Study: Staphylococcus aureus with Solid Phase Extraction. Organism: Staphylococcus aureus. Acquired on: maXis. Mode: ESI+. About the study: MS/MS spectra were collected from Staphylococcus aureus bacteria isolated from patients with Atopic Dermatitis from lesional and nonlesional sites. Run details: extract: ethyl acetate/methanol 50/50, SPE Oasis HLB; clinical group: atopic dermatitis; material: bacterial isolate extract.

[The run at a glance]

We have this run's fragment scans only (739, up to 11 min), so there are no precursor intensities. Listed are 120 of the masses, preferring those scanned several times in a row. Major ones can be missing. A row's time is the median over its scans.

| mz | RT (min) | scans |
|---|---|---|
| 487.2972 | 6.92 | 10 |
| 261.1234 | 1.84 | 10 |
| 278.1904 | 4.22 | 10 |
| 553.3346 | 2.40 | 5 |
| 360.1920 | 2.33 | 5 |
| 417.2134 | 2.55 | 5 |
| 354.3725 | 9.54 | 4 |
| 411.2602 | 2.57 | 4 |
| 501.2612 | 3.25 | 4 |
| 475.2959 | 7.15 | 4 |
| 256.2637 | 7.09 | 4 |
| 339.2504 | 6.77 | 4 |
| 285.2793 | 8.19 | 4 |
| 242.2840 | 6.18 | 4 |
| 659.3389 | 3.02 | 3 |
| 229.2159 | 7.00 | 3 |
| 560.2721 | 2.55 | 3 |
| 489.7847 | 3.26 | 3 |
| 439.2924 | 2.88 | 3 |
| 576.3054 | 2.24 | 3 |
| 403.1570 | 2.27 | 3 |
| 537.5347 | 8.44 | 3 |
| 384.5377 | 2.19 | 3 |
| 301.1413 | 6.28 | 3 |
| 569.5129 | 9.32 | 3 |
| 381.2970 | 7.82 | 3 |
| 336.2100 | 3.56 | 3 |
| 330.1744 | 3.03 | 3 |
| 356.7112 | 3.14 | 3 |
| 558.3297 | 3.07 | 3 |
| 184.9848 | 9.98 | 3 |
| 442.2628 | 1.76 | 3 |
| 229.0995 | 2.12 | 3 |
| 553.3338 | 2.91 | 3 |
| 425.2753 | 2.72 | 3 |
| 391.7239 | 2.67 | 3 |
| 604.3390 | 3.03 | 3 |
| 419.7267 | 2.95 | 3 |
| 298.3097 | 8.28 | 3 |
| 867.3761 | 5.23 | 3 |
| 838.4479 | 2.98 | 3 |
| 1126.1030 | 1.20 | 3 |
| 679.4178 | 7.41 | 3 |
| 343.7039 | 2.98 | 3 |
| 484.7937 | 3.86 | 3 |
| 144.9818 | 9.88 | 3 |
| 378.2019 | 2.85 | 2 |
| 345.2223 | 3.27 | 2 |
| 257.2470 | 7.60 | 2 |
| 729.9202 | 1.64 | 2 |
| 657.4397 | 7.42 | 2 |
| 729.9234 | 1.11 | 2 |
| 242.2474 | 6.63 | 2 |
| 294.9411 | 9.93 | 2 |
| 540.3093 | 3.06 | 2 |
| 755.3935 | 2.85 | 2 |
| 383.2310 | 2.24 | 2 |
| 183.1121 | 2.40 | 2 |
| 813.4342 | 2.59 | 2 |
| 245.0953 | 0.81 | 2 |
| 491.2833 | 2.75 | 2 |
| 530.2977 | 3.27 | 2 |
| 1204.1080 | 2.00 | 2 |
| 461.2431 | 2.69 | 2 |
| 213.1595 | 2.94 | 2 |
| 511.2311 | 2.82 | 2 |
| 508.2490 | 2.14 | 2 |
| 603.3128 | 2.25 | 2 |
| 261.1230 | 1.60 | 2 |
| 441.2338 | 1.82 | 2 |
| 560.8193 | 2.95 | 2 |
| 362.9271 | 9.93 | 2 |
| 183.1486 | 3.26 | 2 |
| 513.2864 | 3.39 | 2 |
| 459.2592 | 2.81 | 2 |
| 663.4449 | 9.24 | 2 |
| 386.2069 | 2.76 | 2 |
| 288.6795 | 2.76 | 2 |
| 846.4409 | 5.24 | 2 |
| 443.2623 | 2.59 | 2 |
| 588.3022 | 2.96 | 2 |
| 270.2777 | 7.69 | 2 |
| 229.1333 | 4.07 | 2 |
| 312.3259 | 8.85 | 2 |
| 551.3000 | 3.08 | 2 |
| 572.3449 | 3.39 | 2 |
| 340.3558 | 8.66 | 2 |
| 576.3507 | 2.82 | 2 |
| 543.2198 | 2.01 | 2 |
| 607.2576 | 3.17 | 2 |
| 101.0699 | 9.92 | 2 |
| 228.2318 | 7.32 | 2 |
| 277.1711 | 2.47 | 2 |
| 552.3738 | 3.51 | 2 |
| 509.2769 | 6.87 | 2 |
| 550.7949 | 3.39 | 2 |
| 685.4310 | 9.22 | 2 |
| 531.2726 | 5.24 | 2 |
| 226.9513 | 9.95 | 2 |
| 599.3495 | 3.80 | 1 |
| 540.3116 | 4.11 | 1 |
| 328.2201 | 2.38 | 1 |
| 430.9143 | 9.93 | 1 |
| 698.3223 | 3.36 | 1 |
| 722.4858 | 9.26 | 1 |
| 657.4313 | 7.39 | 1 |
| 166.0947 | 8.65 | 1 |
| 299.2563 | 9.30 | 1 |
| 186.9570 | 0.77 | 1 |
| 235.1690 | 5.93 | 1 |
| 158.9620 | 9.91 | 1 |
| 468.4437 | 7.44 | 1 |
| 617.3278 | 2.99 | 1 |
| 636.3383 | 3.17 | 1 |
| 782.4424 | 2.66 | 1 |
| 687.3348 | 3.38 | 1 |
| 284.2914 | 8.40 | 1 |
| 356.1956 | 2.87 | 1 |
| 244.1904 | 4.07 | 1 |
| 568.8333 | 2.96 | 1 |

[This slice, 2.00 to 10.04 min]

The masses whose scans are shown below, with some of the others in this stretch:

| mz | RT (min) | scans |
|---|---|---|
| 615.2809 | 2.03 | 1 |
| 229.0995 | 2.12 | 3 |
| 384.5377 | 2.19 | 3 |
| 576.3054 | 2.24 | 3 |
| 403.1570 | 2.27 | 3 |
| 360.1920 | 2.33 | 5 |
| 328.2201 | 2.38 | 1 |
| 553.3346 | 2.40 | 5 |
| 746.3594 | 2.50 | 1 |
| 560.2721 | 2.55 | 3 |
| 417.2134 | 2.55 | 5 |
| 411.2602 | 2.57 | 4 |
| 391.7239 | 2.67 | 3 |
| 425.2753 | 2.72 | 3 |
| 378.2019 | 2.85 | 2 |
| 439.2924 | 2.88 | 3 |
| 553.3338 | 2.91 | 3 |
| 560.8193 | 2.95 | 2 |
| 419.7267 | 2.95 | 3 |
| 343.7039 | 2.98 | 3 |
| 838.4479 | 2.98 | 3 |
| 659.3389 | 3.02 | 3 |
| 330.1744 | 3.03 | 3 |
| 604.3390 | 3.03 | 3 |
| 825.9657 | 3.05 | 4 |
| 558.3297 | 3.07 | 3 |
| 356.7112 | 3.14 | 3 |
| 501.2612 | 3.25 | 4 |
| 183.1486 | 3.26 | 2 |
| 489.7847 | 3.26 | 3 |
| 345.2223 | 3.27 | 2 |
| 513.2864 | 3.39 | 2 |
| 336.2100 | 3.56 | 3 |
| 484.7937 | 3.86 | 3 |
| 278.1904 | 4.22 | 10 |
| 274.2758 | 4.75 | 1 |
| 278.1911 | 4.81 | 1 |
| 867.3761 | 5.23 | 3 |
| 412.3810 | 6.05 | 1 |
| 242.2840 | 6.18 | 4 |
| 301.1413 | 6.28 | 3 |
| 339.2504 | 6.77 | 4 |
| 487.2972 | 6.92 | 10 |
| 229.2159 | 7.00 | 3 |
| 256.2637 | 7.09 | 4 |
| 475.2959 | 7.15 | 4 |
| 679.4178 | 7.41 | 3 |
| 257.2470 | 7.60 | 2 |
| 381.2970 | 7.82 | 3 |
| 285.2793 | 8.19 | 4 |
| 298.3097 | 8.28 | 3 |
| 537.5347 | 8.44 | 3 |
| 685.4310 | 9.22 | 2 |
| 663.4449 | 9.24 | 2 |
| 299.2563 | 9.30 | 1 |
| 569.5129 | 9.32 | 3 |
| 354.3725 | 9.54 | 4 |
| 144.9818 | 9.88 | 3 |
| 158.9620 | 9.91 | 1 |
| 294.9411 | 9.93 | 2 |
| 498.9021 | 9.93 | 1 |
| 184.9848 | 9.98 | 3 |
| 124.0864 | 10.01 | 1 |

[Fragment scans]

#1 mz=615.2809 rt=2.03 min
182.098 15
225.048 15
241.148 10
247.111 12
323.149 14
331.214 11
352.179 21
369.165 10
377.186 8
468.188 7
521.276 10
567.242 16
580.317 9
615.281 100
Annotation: Ion C26H43N6O9S+, likely [M+H]+ of C26H42N6O9S; structure open. Estimated probability 0.83. Class: Polypeptides. A better scan would help confirm this.
Peak formulas, by exact mass:
m/z 182.098 C10H16NS+
m/z 615.281 C26H43N6O9S+ (precursor)
Candidates for C26H42N6O9S [M+H]+, with the chance of each:
16% CSCCC(NC(=O)C1CCCN1C(=O)C(CCC(=O)O)NC(=O)C(CCCCN)NC(=O)C1CCC(=O)N1)C(=O)O (in silico)
84% not listed

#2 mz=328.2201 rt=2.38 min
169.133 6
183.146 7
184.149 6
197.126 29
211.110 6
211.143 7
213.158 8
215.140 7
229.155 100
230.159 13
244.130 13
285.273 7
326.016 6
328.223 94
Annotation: Ion C16H30N3O4+, likely [M+H]+ of C16H29N3O4; structure open. Estimated probability 0.73.
Peak formulas, by exact mass:
m/z 169.133 C9H17N2O+
m/z 197.126 C10H17N2O2+
m/z 211.143 C11H19N2O2+
m/z 213.158 C11H21N2O2+
m/z 229.155 C11H21N2O3+ (loss of C5H9NO)
m/z 244.130 C10H18N3O4+ (loss of C6H12)
m/z 328.223 C16H30N3O4+ (precursor)

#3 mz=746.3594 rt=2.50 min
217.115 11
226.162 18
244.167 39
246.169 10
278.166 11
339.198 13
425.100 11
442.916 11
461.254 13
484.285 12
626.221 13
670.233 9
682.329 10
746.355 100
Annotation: Ion formula probably C35H52N7O9S+. A better scan would help confirm this. Estimated probability 0.63.
Candidates for C35H51N7O9S [M+H]+, with the chance of each:
12% CS(=O)CCC(NC(=O)C1CCC(=O)N1)C(=O)N1CCCC1C(=O)NC(Cc1ccccc1)C(=O)N1CCCC1C(=O)NC(CCCCN)C(=O)O (in silico)
88% not listed

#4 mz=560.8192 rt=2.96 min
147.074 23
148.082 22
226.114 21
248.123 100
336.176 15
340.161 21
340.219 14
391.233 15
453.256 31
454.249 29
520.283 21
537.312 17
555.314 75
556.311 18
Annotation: Fragments with one fitting formula: 147.074 C5H11N2O3+.

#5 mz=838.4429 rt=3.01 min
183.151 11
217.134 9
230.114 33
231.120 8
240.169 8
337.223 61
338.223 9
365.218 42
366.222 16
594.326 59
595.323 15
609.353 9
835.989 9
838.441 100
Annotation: Ion C41H60N9O10+, likely [M+H]+ of C41H59N9O10; structure open. A better scan would help confirm this. Estimated probability 0.83.
Peak formulas, by exact mass:
m/z 183.151 C10H19N2O+
m/z 217.134 C13H17N2O+
m/z 838.441 C41H60N9O10+ (precursor)
Candidates for C41H59N9O10 [M+H]+, with the chance of each:
35% CCC(C)C(NC(=O)C1CCCN1C(=O)CNC(=O)C1CCCN1C(=O)C(Cc1ccccc1)NC(=O)C1CCCN1)C(=O)N1CCCC1C(=O)NC(CC(N)=O)C(=O)O
3% CC(C)CC(NC(=O)C1CCCN1C(=O)CNC(=O)C1CCCN1C(=O)C(Cc1ccccc1)NC(=O)C1CCCN1)C(=O)N1CCCC1C(=O)NC(CC(N)=O)C(=O)O (in silico)
62% not listed

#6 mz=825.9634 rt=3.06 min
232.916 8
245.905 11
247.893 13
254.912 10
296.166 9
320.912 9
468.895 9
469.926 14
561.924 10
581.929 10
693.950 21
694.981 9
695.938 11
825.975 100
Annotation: Unknown.

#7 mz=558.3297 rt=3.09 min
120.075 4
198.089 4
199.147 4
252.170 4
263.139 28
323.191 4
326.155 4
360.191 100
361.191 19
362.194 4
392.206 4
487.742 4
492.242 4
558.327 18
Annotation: [M+H]+ of C29H43N5O6; a weak lead is CC(C)C(N)C(=O)NC(C(=O)N1CCCC1C(=O)N1CCCC1C(=O)NC(Cc1ccccc1)C(=O)O)C(C)C or something close to it. Estimated probability 0.62. Class: Polypeptides. A better scan would help confirm this.
Peak formulas, by exact mass:
m/z 252.170 C13H22N3O2+
m/z 323.191 C12H27N4O6+
m/z 360.191 C19H26N3O4+
m/z 558.327 C29H44N5O6+ (precursor)

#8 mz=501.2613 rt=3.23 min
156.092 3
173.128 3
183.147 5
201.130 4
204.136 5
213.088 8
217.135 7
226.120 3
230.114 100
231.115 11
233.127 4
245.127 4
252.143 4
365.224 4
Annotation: Ion formula probably C21H37N6O8+. This spectrum alone may not be enough to confirm it. Estimated probability 0.67.
Peak formulas, by exact mass:
m/z 183.147 C10H19N2O+
m/z 204.136 C13H18NO+
m/z 230.114 C9H16N3O4+
m/z 233.127 C13H17N2O2+

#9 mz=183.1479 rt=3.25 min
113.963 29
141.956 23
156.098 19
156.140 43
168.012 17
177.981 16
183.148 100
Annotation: The ion is C10H19N2O+. A better scan would help confirm this.

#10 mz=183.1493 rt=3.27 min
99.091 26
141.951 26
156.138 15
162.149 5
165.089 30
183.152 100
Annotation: Precursor loses HCN to 156.138. Fragments with one fitting formula: 99.091 C5H11N2+.

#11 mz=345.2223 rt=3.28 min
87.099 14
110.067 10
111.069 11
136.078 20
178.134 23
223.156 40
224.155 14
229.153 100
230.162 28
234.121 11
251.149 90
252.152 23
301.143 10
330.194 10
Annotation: No annotation.

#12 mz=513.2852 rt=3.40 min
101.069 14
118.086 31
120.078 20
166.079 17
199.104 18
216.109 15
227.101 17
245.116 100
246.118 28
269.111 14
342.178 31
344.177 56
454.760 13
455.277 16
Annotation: Fragments with one fitting formula: 118.086 C5H12NO2+, 101.069 C4H9N2O+.

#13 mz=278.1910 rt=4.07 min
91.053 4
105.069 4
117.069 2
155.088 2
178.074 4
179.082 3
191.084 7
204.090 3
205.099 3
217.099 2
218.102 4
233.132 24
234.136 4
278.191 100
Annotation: Ion formula probably C20H24N+. A better scan would help confirm this. Estimated probability 0.86.
Peak formulas, by exact mass:
m/z 91.053 C7H7+
m/z 105.069 C8H9+
m/z 117.069 C9H9+
m/z 191.084 C15H11+ (loss of C5H13N)
m/z 205.099 C16H13+ (loss of C4H11N)
m/z 233.132 C18H17+ (loss of C2H7N)
m/z 278.191 C20H24N+ (precursor)

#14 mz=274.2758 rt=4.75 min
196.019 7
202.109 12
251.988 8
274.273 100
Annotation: Ion formula probably C16H36NO2+. A better scan would help confirm this.

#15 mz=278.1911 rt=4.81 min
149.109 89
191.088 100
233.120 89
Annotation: The ion is C20H24N+. A better scan would help confirm this.

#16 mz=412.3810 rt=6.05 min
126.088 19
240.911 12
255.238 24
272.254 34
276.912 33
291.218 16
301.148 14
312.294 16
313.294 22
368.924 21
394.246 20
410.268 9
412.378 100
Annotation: The ion is C25H50NO3+. A better scan would help confirm this. Some main peaks are unassigned, so the spectrum may be mixed.

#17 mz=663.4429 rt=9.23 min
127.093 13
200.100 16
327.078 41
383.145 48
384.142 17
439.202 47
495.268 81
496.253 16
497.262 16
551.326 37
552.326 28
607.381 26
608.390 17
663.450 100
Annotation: Precursor loses C4H8 to 607.381.

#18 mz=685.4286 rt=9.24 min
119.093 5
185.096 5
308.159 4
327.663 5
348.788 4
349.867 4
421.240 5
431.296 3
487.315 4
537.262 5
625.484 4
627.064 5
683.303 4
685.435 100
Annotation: The ion is C42H63NaO4P+. This ion alone may not settle the call.

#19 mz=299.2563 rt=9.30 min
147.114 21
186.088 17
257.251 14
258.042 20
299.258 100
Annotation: The ion is C18H35O3+. A better scan would help confirm this.

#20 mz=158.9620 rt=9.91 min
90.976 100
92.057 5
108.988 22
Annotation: Likely salt cluster ion. A better scan would help confirm this. Estimated probability 0.65.

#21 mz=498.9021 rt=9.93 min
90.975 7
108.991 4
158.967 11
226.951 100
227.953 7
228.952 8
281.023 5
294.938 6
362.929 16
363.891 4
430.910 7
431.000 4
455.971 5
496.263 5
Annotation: Likely salt cluster ion. Estimated probability 0.80.

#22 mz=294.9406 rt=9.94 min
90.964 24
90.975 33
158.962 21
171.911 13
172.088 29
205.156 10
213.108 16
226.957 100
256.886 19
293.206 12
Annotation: Likely salt cluster ion. A better scan would help confirm this. Estimated probability 0.91.

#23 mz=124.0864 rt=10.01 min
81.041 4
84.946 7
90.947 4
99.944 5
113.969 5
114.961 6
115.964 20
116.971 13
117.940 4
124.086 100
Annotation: Ion formula probably C6H10N3+. Possibly formed in the source.

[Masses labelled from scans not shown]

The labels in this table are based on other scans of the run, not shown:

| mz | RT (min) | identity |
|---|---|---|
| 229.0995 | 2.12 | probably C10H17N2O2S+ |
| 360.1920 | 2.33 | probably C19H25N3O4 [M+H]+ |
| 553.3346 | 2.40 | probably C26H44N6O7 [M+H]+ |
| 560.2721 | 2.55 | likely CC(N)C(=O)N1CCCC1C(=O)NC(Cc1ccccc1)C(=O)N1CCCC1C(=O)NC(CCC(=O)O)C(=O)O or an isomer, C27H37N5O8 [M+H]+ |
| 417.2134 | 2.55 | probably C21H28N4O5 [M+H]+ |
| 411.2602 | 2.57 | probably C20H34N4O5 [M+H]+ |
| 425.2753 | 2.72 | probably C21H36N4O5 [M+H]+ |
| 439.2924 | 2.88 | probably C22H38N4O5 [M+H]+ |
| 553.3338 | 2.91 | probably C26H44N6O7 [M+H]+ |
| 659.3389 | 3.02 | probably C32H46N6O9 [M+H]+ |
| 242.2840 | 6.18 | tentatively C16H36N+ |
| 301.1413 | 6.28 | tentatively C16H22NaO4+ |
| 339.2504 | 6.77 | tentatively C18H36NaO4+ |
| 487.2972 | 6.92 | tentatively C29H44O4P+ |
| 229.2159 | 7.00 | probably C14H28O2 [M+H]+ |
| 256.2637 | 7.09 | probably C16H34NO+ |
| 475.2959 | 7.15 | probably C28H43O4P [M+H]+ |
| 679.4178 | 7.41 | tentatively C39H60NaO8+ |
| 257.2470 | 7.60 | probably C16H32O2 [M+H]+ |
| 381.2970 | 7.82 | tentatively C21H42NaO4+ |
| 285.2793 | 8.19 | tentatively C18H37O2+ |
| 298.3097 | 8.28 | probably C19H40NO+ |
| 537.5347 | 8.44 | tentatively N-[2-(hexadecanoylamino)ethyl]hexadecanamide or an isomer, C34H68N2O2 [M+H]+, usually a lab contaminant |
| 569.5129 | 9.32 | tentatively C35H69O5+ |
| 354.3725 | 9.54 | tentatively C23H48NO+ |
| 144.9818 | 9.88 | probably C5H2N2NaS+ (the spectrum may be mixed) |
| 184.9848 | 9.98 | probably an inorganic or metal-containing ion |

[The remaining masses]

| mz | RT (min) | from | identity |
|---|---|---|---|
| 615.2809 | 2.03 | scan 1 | probably C26H42N6O9S [M+H]+ |
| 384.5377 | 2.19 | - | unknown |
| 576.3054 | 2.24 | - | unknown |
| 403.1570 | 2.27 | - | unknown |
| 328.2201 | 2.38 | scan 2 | probably C16H29N3O4 [M+H]+ |
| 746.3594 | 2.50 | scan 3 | tentatively C35H52N7O9S+ |
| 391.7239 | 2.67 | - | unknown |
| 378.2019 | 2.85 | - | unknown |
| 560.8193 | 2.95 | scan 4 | unknown |
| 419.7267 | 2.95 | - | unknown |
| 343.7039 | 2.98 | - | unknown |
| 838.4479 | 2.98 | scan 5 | probably C41H59N9O10 [M+H]+ |
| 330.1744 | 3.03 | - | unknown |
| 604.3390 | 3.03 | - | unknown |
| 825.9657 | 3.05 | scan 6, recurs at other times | unknown (perhaps background, or a peak's tail) |
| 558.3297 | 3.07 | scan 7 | tentatively CC(C)C(N)C(=O)NC(C(=O)N1CCCC1C(=O)N1CCCC1C(=O)NC(Cc1ccccc1)C(=O)O)C(C)C or an isomer, C29H43N5O6 [M+H]+ |
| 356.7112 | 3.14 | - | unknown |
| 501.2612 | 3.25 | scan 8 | tentatively C21H37N6O8+ |
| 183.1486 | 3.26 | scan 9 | probably C10H19N2O+ |
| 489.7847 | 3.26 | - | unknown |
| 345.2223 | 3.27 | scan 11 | unknown |
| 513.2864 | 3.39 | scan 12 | unknown |
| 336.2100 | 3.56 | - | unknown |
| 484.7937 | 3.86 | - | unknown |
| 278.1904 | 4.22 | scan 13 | tentatively C20H24N+ |
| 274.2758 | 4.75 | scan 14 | tentatively C16H36NO2+ |
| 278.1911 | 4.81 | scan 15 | probably C20H24N+ |
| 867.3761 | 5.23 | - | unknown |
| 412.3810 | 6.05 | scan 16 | probably C25H50NO3+ (the spectrum may be mixed) |
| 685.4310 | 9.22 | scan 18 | probably C42H63NaO4P+ |
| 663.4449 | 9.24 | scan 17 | unknown |
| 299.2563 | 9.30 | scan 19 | probably C18H35O3+ |
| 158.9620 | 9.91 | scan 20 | probably a salt cluster ion |
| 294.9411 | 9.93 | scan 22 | probably a salt cluster ion |
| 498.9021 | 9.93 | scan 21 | probably a salt cluster ion |
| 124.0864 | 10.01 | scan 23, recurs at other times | tentatively C6H10N3+ (perhaps background, or a peak's tail) |